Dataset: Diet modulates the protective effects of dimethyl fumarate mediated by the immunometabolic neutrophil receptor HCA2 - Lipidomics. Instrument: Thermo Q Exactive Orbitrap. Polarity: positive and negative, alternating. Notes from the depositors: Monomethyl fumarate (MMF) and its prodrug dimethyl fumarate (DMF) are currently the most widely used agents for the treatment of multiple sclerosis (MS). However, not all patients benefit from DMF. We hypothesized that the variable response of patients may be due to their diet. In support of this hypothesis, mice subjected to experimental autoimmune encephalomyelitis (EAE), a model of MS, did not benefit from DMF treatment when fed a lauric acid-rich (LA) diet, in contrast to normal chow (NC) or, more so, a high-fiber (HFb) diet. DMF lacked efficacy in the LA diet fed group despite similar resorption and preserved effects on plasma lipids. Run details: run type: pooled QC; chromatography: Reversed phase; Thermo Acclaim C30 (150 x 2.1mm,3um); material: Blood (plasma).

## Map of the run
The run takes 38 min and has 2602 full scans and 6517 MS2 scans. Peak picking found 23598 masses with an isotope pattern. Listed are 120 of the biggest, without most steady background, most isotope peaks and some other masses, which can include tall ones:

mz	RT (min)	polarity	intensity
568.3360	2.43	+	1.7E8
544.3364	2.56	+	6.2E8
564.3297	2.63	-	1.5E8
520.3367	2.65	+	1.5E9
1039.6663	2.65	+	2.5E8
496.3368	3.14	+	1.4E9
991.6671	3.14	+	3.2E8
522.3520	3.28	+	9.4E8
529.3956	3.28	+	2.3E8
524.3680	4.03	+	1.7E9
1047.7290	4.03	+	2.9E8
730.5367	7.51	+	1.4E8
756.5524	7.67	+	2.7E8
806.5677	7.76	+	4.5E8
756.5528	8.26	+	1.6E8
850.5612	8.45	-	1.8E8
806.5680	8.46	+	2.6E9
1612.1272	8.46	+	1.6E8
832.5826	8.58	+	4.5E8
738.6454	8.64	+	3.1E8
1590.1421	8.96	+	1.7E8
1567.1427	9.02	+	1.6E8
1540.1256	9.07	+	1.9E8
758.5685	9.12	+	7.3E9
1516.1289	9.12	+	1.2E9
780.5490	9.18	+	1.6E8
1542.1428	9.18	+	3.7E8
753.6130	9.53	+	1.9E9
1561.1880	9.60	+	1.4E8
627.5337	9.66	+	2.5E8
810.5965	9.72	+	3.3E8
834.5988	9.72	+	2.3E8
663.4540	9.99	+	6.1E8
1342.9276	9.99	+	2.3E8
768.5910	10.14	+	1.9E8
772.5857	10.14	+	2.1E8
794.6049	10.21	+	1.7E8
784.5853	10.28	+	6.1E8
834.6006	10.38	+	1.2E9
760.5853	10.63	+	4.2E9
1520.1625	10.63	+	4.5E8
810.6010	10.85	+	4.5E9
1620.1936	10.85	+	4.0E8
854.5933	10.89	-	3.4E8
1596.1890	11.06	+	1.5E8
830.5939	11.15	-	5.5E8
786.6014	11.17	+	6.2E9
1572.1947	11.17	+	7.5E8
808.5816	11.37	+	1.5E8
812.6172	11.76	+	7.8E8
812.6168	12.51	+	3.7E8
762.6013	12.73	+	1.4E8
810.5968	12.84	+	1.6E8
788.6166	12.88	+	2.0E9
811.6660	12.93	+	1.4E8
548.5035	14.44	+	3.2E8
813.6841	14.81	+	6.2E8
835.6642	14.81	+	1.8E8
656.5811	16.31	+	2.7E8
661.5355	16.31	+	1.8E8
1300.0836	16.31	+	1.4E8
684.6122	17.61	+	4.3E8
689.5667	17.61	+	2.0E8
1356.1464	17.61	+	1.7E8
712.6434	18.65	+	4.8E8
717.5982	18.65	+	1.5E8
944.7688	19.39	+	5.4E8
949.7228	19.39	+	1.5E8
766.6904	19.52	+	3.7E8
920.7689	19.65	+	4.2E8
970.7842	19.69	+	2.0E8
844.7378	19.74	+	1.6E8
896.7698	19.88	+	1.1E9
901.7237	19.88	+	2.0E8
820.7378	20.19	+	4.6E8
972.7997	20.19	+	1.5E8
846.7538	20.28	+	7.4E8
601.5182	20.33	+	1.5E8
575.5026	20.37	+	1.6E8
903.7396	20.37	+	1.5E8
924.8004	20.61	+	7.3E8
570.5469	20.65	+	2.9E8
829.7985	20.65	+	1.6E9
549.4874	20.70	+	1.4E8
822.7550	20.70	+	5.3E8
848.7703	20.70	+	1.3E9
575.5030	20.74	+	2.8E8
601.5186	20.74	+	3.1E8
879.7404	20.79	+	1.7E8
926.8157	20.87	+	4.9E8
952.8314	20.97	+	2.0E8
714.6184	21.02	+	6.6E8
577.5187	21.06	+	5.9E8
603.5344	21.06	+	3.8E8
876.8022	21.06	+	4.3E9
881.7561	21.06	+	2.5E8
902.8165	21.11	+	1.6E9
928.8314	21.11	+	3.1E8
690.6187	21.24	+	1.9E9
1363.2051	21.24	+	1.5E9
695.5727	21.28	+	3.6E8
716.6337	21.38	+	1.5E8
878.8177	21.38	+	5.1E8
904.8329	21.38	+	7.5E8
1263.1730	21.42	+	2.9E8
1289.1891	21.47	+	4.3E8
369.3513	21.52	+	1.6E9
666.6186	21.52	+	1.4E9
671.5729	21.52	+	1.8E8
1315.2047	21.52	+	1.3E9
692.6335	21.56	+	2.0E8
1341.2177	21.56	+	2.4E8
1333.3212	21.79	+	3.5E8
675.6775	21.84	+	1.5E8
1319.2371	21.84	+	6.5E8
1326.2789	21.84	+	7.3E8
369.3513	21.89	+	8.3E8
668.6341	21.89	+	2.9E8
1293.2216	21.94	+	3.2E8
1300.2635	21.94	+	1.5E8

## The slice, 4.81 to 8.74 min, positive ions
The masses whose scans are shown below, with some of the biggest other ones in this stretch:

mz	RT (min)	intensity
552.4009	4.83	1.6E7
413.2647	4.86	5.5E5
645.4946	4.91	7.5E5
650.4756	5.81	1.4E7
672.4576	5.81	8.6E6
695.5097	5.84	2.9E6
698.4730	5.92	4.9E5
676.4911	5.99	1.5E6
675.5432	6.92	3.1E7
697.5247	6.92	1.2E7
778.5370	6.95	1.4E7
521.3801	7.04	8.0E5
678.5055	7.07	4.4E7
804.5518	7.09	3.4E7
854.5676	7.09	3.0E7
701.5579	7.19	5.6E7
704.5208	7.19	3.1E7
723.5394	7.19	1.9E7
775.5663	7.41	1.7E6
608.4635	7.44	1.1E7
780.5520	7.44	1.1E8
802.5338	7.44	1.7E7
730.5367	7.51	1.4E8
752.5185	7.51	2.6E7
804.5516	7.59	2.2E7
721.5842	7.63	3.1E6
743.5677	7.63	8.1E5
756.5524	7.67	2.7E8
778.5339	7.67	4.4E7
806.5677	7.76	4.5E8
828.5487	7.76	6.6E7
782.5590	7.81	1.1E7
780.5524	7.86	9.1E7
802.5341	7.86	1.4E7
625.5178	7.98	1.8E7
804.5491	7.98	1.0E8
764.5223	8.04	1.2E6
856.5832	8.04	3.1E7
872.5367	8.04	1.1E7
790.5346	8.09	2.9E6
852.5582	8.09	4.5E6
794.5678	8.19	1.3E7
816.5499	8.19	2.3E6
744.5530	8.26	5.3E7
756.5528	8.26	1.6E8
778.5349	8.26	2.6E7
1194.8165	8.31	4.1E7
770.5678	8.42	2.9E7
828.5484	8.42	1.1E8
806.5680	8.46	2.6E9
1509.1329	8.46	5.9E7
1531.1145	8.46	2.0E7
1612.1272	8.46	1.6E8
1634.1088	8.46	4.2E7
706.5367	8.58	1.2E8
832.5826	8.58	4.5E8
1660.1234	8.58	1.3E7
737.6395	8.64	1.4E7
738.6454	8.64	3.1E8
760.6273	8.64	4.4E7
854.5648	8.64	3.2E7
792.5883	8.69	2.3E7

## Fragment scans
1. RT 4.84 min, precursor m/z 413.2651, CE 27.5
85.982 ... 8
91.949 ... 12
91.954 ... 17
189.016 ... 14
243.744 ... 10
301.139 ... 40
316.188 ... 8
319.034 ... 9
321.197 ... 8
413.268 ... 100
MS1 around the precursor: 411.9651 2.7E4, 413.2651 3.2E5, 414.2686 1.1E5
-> Tentative composition C24H38NaO4+.

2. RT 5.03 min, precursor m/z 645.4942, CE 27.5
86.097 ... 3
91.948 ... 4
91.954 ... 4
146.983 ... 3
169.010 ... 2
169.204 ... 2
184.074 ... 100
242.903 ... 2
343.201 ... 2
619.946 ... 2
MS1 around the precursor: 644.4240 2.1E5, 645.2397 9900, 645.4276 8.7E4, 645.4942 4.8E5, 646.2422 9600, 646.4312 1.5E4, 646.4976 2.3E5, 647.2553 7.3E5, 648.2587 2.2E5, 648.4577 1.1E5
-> Likely the lipid SM 30:2;O2 (C35H69N2O6P, [M+H]+). Confidence 0.73.
Assigned peaks:
184.074 = C5H15NO4P+

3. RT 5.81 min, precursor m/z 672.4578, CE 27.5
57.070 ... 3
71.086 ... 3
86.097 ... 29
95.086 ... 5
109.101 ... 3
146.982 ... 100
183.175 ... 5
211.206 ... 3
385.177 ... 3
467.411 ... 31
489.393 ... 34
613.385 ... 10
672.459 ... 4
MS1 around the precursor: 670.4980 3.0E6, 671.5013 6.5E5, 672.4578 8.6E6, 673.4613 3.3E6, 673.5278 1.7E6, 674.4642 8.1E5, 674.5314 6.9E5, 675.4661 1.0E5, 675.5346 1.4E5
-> [M+Na]+ of PC 26:0, C34H68NO8P. Confidence 0.93.
Assigned peaks:
86.097 = C5H12N+
95.086 = C7H11+
146.982 = C2H5NaO4P+
183.175 = C12H23O+
613.385 = C31H59NaO8P+ (C3H9N lost)
672.459 = precursor

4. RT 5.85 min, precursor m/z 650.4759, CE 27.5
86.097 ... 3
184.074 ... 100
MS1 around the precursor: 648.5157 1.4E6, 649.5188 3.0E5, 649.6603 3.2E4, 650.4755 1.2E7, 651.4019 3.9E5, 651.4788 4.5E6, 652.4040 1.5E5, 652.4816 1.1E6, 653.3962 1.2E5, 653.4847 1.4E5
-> Comes out with scan 3, and the two masses fit one molecule, C34H68NO8P, as [M+Na]+ there and [M+H]+ here. That would make the ion C34H69NO8P+.
Assigned peaks:
184.074 = C5H15NO4P+

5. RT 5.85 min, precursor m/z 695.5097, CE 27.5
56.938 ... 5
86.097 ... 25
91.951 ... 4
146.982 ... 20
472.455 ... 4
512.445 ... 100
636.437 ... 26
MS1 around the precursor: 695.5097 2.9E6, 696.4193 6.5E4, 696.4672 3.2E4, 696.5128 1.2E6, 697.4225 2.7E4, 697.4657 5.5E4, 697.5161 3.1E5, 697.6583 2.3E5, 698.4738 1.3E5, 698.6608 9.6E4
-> Likely formula C37H73N2O6P ([M+Na]+, ion C37H73N2NaO6P+). Confidence 0.98. Class: Sphingolipids.
Assigned peaks:
86.097 = C5H12N+
146.982 = C2H5NaO4P+
636.437 = C34H64NNaO6P+ (C3H9N lost)

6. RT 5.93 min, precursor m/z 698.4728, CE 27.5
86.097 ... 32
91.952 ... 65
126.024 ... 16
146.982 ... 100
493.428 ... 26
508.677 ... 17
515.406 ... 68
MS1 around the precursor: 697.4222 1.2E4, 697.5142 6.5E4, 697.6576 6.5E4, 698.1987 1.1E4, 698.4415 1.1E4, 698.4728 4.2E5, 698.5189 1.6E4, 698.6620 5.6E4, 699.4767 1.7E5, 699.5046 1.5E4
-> Likely formula C36H70NO8P ([M+Na]+, ion C36H70NNaO8P+). Confidence 0.97. Class: Glycerophospholipids.
Assigned peaks:
86.097 = C5H12N+
146.982 = C2H5NaO4P+
493.428 = C31H57O4+

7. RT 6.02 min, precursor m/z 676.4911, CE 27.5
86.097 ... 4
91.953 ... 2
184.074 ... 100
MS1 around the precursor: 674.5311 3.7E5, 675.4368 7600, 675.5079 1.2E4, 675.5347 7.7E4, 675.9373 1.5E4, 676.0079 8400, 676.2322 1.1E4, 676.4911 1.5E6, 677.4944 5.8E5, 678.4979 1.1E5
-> [M+H]+ of PC 28:1, C36H70NO8P. Confidence 1.00.
Assigned peaks:
184.074 = C5H15NO4P+

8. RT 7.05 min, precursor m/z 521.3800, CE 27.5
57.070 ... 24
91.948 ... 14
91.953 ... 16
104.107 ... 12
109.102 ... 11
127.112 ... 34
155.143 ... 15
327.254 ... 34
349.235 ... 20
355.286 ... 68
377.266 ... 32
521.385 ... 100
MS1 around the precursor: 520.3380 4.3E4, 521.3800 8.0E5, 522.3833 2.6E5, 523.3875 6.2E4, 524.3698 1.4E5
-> Likely formula C29H54O6 ([M+Na]+, ion C29H54NaO6+). Confidence 0.97. Class: Glycerolipids.
Assigned peaks:
57.070 = C4H9+
109.102 = C8H13+
127.112 = C8H15O+
155.143 = C10H19O+
349.235 = C19H34NaO4+
355.286 = C21H39O4+
377.266 = C21H38NaO4+
521.385 = precursor

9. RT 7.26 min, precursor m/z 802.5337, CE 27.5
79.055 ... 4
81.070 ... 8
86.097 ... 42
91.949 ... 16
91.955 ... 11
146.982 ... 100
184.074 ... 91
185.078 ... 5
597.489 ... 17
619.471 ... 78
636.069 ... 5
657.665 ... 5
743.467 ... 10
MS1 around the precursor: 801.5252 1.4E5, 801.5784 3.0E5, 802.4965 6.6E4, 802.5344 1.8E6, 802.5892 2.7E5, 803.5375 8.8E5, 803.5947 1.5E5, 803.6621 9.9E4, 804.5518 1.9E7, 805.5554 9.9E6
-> Composition C44H78NNaO8P+; not identified further. Confidence 0.94. Class: Glycerophospholipids.
Assigned peaks:
79.055 = C6H7+
81.070 = C6H9+
86.097 = C5H12N+
146.982 = C2H5NaO4P+
743.467 = C41H69NaO8P+ (C3H9N lost)

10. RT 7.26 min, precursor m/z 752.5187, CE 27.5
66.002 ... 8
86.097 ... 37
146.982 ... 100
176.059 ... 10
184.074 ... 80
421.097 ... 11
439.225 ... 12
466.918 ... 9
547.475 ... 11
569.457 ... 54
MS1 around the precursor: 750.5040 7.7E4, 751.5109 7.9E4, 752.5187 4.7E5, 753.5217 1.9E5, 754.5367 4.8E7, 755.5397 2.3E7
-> Likely formula C40H76NO8P ([M+Na]+, ion C40H76NNaO8P+). Confidence 0.85. Class: Glycerophospholipids.
Assigned peaks:
86.097 = C5H12N+
146.982 = C2H5NaO4P+
439.225 = C21H37NaO6P+

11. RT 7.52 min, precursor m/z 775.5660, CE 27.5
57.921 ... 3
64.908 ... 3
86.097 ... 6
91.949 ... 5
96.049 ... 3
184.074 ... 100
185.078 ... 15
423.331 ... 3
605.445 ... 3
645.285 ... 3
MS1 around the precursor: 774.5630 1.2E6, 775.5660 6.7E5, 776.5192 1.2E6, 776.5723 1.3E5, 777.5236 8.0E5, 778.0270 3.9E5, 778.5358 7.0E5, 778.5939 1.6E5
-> Likely formula C42H80NO9P ([M+H]+, ion C42H81NO9P+). What was isolated is the M+1 isotope of that ion. Confidence 0.82.

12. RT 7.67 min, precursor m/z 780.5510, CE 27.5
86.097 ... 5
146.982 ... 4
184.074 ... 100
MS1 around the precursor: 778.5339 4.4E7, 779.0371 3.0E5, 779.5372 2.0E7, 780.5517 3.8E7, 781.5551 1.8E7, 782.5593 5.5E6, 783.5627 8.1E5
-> Likely formula C44H78NO8P ([M+H]+, ion C44H79NO8P+). Confidence 0.97.
Assigned peaks:
86.097 = C5H12N+
184.074 = C5H15NO4P+

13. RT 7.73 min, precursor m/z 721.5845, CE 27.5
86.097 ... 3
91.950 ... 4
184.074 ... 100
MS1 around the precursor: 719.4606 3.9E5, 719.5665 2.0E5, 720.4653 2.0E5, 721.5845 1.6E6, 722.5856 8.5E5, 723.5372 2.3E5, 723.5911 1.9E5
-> Likely the lipid SM 34:0;O3 (C39H81N2O7P, [M+H]+). This scan alone may not settle the call. Confidence 0.78.
Assigned peaks:
184.074 = C5H15NO4P+

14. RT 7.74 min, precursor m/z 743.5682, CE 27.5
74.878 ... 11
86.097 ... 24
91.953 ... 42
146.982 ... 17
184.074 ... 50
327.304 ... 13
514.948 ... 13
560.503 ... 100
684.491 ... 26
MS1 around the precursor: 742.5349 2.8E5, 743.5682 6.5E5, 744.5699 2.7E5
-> Elutes with scan 13, and the two masses fit one molecule, C39H81N2O7P, as [M+H]+ there and [M+Na]+ here. [M+Na]+ of SM 34:0;O3, C39H81N2O7P. Confidence 0.92.
Assigned peaks:
86.097 = C5H12N+

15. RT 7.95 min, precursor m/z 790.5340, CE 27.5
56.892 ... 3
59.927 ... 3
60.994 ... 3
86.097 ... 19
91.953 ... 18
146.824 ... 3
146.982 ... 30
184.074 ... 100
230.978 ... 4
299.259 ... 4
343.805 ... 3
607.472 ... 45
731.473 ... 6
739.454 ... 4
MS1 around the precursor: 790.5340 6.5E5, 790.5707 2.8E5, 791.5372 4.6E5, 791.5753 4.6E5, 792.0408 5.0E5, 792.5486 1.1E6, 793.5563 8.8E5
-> Composition C43H78NNaO8P+; not identified further. Confidence 0.93. Class: Glycerophospholipids.
Assigned peaks:
86.097 = C5H12N+
146.982 = C2H5NaO4P+
299.259 = C18H35O3+

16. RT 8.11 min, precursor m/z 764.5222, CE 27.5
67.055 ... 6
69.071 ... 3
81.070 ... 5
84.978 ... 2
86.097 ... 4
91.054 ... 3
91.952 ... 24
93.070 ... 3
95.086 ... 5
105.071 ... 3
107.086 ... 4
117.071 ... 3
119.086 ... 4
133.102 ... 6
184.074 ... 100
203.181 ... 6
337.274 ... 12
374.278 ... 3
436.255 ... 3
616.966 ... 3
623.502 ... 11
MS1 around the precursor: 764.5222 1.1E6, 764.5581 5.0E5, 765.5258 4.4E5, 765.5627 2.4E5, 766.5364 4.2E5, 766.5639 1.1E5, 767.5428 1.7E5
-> Tentative composition C43H75NO8P+. Confidence 0.84. Class: Glycerophospholipids.
Assigned peaks:
67.055 = C5H7+
81.070 = C6H9+
95.086 = C7H11+
107.086 = C8H11+
133.102 = C10H13+
184.074 = C5H15NO4P+
203.181 = C15H23+
337.274 = C21H37O3+

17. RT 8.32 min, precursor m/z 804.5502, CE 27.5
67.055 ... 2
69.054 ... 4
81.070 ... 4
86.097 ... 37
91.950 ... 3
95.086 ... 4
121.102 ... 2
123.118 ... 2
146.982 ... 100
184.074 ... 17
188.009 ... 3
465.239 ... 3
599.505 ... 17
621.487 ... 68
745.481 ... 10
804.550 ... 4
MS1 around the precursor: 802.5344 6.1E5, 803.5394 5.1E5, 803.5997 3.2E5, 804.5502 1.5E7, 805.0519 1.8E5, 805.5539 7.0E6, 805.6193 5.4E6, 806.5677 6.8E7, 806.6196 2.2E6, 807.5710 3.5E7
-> Composition C44H80NNaO8P+; not identified further. Confidence 0.96.
Assigned peaks:
86.097 = C5H12N+
95.086 = C7H11+
146.982 = C2H5NaO4P+
745.481 = C41H71NaO8P+ (C3H9N lost)
804.550 = precursor

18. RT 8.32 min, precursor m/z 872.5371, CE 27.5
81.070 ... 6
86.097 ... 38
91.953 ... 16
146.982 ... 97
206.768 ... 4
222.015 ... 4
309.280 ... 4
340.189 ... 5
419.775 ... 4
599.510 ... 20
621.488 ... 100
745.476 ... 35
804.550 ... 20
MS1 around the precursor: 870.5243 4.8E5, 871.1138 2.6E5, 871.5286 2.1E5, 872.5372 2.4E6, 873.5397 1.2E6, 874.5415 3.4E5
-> By mass alone: 86.097 C5H12N+, 81.070 C6H9+. Commonly read as 86.097 (leucine or isoleucine immonium), though other structures fit. No confident formula. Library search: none.

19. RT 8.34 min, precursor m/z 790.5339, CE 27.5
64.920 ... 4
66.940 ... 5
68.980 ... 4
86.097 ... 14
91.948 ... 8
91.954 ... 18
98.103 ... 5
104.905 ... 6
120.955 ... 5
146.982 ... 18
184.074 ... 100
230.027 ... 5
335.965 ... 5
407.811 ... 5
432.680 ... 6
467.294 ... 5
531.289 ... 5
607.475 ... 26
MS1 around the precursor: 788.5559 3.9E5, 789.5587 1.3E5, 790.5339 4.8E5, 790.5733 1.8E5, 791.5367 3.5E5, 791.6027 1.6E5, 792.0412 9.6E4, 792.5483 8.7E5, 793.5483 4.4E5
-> Composition C43H78NNaO8P+; not identified further. Confidence 0.93. Class: Glycerophospholipids.
Assigned peaks:
86.097 = C5H12N+
146.982 = C2H5NaO4P+
531.289 = C28H45NaO6P+

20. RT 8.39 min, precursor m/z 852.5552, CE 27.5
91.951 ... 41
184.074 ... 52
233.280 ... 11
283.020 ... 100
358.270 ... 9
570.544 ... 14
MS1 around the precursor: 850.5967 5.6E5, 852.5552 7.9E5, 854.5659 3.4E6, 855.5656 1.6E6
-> phosphatidylcholine; PC 42:11; C50H78NO8P; [M+H]+.
Assigned peaks:
184.074 = C5H15NO4P+

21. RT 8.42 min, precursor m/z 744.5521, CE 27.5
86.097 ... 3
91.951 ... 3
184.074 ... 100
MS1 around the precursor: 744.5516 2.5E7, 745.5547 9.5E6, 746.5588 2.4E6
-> Likely formula C41H78NO8P ([M+H]+, ion C41H79NO8P+). Confidence 1.00. Class: Glycerophospholipids.
Assigned peaks:
184.074 = C5H15NO4P+

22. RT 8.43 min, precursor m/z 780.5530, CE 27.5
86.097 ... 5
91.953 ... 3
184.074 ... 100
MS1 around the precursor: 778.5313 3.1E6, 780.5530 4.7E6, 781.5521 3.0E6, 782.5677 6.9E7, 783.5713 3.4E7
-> Likely formula C44H78NO8P ([M+H]+, ion C44H79NO8P+). Confidence 1.00.
Assigned peaks:
86.097 = C5H12N+
184.074 = C5H15NO4P+

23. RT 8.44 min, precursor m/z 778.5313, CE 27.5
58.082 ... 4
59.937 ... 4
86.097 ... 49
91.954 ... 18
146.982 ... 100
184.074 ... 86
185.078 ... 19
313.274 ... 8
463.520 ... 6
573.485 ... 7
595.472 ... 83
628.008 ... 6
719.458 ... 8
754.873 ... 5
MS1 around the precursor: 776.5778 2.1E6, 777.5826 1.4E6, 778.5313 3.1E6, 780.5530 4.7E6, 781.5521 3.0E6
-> Likely formula C42H78NO8P ([M+Na]+, ion C42H78NNaO8P+). Confidence 0.94. Class: Glycerophospholipids.
Assigned peaks:
86.097 = C5H12N+
146.982 = C2H5NaO4P+
313.274 = C19H37O3+

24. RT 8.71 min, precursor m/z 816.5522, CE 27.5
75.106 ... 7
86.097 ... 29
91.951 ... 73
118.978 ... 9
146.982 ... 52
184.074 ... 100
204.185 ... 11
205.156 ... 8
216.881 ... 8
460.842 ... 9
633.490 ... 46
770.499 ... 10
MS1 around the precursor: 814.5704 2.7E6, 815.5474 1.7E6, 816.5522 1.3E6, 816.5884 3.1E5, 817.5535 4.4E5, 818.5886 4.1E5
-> Composition C45H80NNaO8P+; not identified further. Confidence 0.94. Class: Glycerophospholipids. Another ion of the same compound would help confirm this.
Assigned peaks:
86.097 = C5H12N+
146.982 = C2H5NaO4P+
205.156 = C12H22NaO+

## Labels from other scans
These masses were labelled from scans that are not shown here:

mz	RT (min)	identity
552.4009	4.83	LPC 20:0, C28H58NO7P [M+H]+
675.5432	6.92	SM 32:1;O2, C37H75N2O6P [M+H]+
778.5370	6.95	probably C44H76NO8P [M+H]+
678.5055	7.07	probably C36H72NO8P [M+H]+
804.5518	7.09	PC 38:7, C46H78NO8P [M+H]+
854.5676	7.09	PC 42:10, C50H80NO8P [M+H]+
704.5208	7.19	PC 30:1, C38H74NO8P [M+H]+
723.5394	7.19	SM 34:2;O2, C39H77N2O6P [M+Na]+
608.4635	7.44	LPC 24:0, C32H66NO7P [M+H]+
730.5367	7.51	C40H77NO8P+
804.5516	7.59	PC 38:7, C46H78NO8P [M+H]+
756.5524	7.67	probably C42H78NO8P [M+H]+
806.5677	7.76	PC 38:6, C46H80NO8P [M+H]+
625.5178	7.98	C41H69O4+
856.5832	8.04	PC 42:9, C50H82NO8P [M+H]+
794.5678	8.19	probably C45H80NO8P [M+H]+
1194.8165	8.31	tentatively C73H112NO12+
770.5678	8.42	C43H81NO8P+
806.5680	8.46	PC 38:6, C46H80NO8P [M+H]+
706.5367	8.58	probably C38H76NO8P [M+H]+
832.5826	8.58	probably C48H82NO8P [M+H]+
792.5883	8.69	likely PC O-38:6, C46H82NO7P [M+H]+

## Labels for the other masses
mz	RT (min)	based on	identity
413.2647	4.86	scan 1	tentatively C24H38NaO4+
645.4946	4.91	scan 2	likely SM 30:2;O2, C35H69N2O6P [M+H]+
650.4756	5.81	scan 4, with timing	probably [M+H]+ of the molecule that gives 672.4576 (PC 26:0)
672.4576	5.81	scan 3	PC 26:0, C34H68NO8P [M+Na]+
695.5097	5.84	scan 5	probably C37H73N2O6P [M+Na]+
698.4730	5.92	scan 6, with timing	probably [M+Na]+ of the molecule that gives 676.4911 (PC 28:1)
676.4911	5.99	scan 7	PC 28:1, C36H70NO8P [M+H]+
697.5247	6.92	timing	probably [M+Na]+ of the molecule that gives 675.5432 (SM 32:1;O2)
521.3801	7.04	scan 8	probably C29H54O6 [M+Na]+
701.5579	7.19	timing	probably [M+H]+ of the molecule that gives 723.5394 (SM 34:2;O2)
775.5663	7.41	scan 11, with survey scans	probably an isotope peak of 774.5629
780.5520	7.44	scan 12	probably C44H78NO8P [M+H]+
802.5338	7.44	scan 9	C44H78NNaO8P+
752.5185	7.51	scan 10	probably C40H76NO8P [M+Na]+
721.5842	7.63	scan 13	likely SM 34:0;O3, C39H81N2O7P [M+H]+
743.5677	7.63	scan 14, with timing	probably [M+Na]+ of the molecule that gives 721.5842 (likely SM 34:0;O3)
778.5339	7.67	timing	probably [M+Na]+ of the molecule that gives 756.5524 (C42H78NO8P)
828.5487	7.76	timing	probably [M+Na]+ of the molecule that gives 806.5677 (PC 38:6)
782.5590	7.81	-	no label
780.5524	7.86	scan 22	probably C44H78NO8P [M+H]+
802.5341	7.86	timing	probably [M+Na]+ of the molecule that gives 780.5524 (C44H78NO8P)
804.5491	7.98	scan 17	C44H80NNaO8P+
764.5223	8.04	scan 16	tentatively C43H75NO8P+
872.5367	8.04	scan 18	no label
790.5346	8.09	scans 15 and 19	C43H78NNaO8P+
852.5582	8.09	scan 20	PC 42:11, C50H78NO8P [M+H]+
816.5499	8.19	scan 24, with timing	probably [M+Na]+ of the molecule that gives 794.5678 (C45H80NO8P)
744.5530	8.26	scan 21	probably C41H78NO8P [M+H]+
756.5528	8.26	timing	probably [M+H]+ of the molecule that gives 778.5349 (C42H78NO8P)
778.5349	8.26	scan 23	probably C42H78NO8P [M+Na]+
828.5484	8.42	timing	probably [M+Na]+ of the molecule that gives 806.5680 (PC 38:6)
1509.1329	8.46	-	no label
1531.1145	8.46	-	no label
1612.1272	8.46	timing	probably [2M+H]+ of the molecule that gives 806.5680 (PC 38:6)
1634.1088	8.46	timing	probably [2M+Na]+ of the molecule that gives 806.5680 (PC 38:6)
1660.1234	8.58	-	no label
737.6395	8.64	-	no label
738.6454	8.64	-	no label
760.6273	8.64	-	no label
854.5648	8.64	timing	probably [M+Na]+ of the molecule that gives 832.5826 (C48H82NO8P)

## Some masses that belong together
- At 5.81 min, 2 masses probably come from one molecule, PC 26:0 (C34H68NO8P): 672.4576 [M+Na]+ and 650.4756 [M+H]+.
- At 5.99 min, 2 masses probably come from one molecule, PC 28:1 (C36H70NO8P): 676.4911 [M+H]+ and 698.4730 [M+Na]+.
- At 6.92 min, 2 masses probably come from one molecule, SM 32:1;O2 (C37H75N2O6P): 675.5432 [M+H]+ and 697.5247 [M+Na]+.
- At 7.19 min, 2 masses probably come from one molecule, SM 34:2;O2 (C39H77N2O6P): 723.5394 [M+Na]+ and 701.5579 [M+H]+.
- At 7.63 min, 2 masses probably come from one molecule, likely SM 34:0;O3 (C39H81N2O7P): 721.5842 [M+H]+ and 743.5677 [M+Na]+.
- At 7.67 min, 2 masses probably come from one molecule, C42H78NO8P: 756.5524 [M+H]+ and 778.5339 [M+Na]+.
- At 7.76 min, 2 masses probably come from one molecule, PC 38:6 (C46H80NO8P): 806.5677 [M+H]+ and 828.5487 [M+Na]+.
- At 7.86 min, 2 masses probably come from one molecule, C44H78NO8P: 780.5524 [M+H]+ and 802.5341 [M+Na]+.
- At 8.19 min, 2 masses probably come from one molecule, C45H80NO8P: 794.5678 [M+H]+ and 816.5499 [M+Na]+.
- At 8.26 min, 2 masses probably come from one molecule, C42H78NO8P: 778.5349 [M+Na]+ and 756.5528 [M+H]+.
- At 8.46 min, 4 masses probably come from one molecule, PC 38:6 (C46H80NO8P): 806.5680 [M+H]+, 828.5484 [M+Na]+, 1612.1272 [2M+H]+ and 1634.1088 [2M+Na]+.
- At 8.58 min, 2 masses probably come from one molecule, C48H82NO8P: 832.5826 [M+H]+ and 854.5648 [M+Na]+.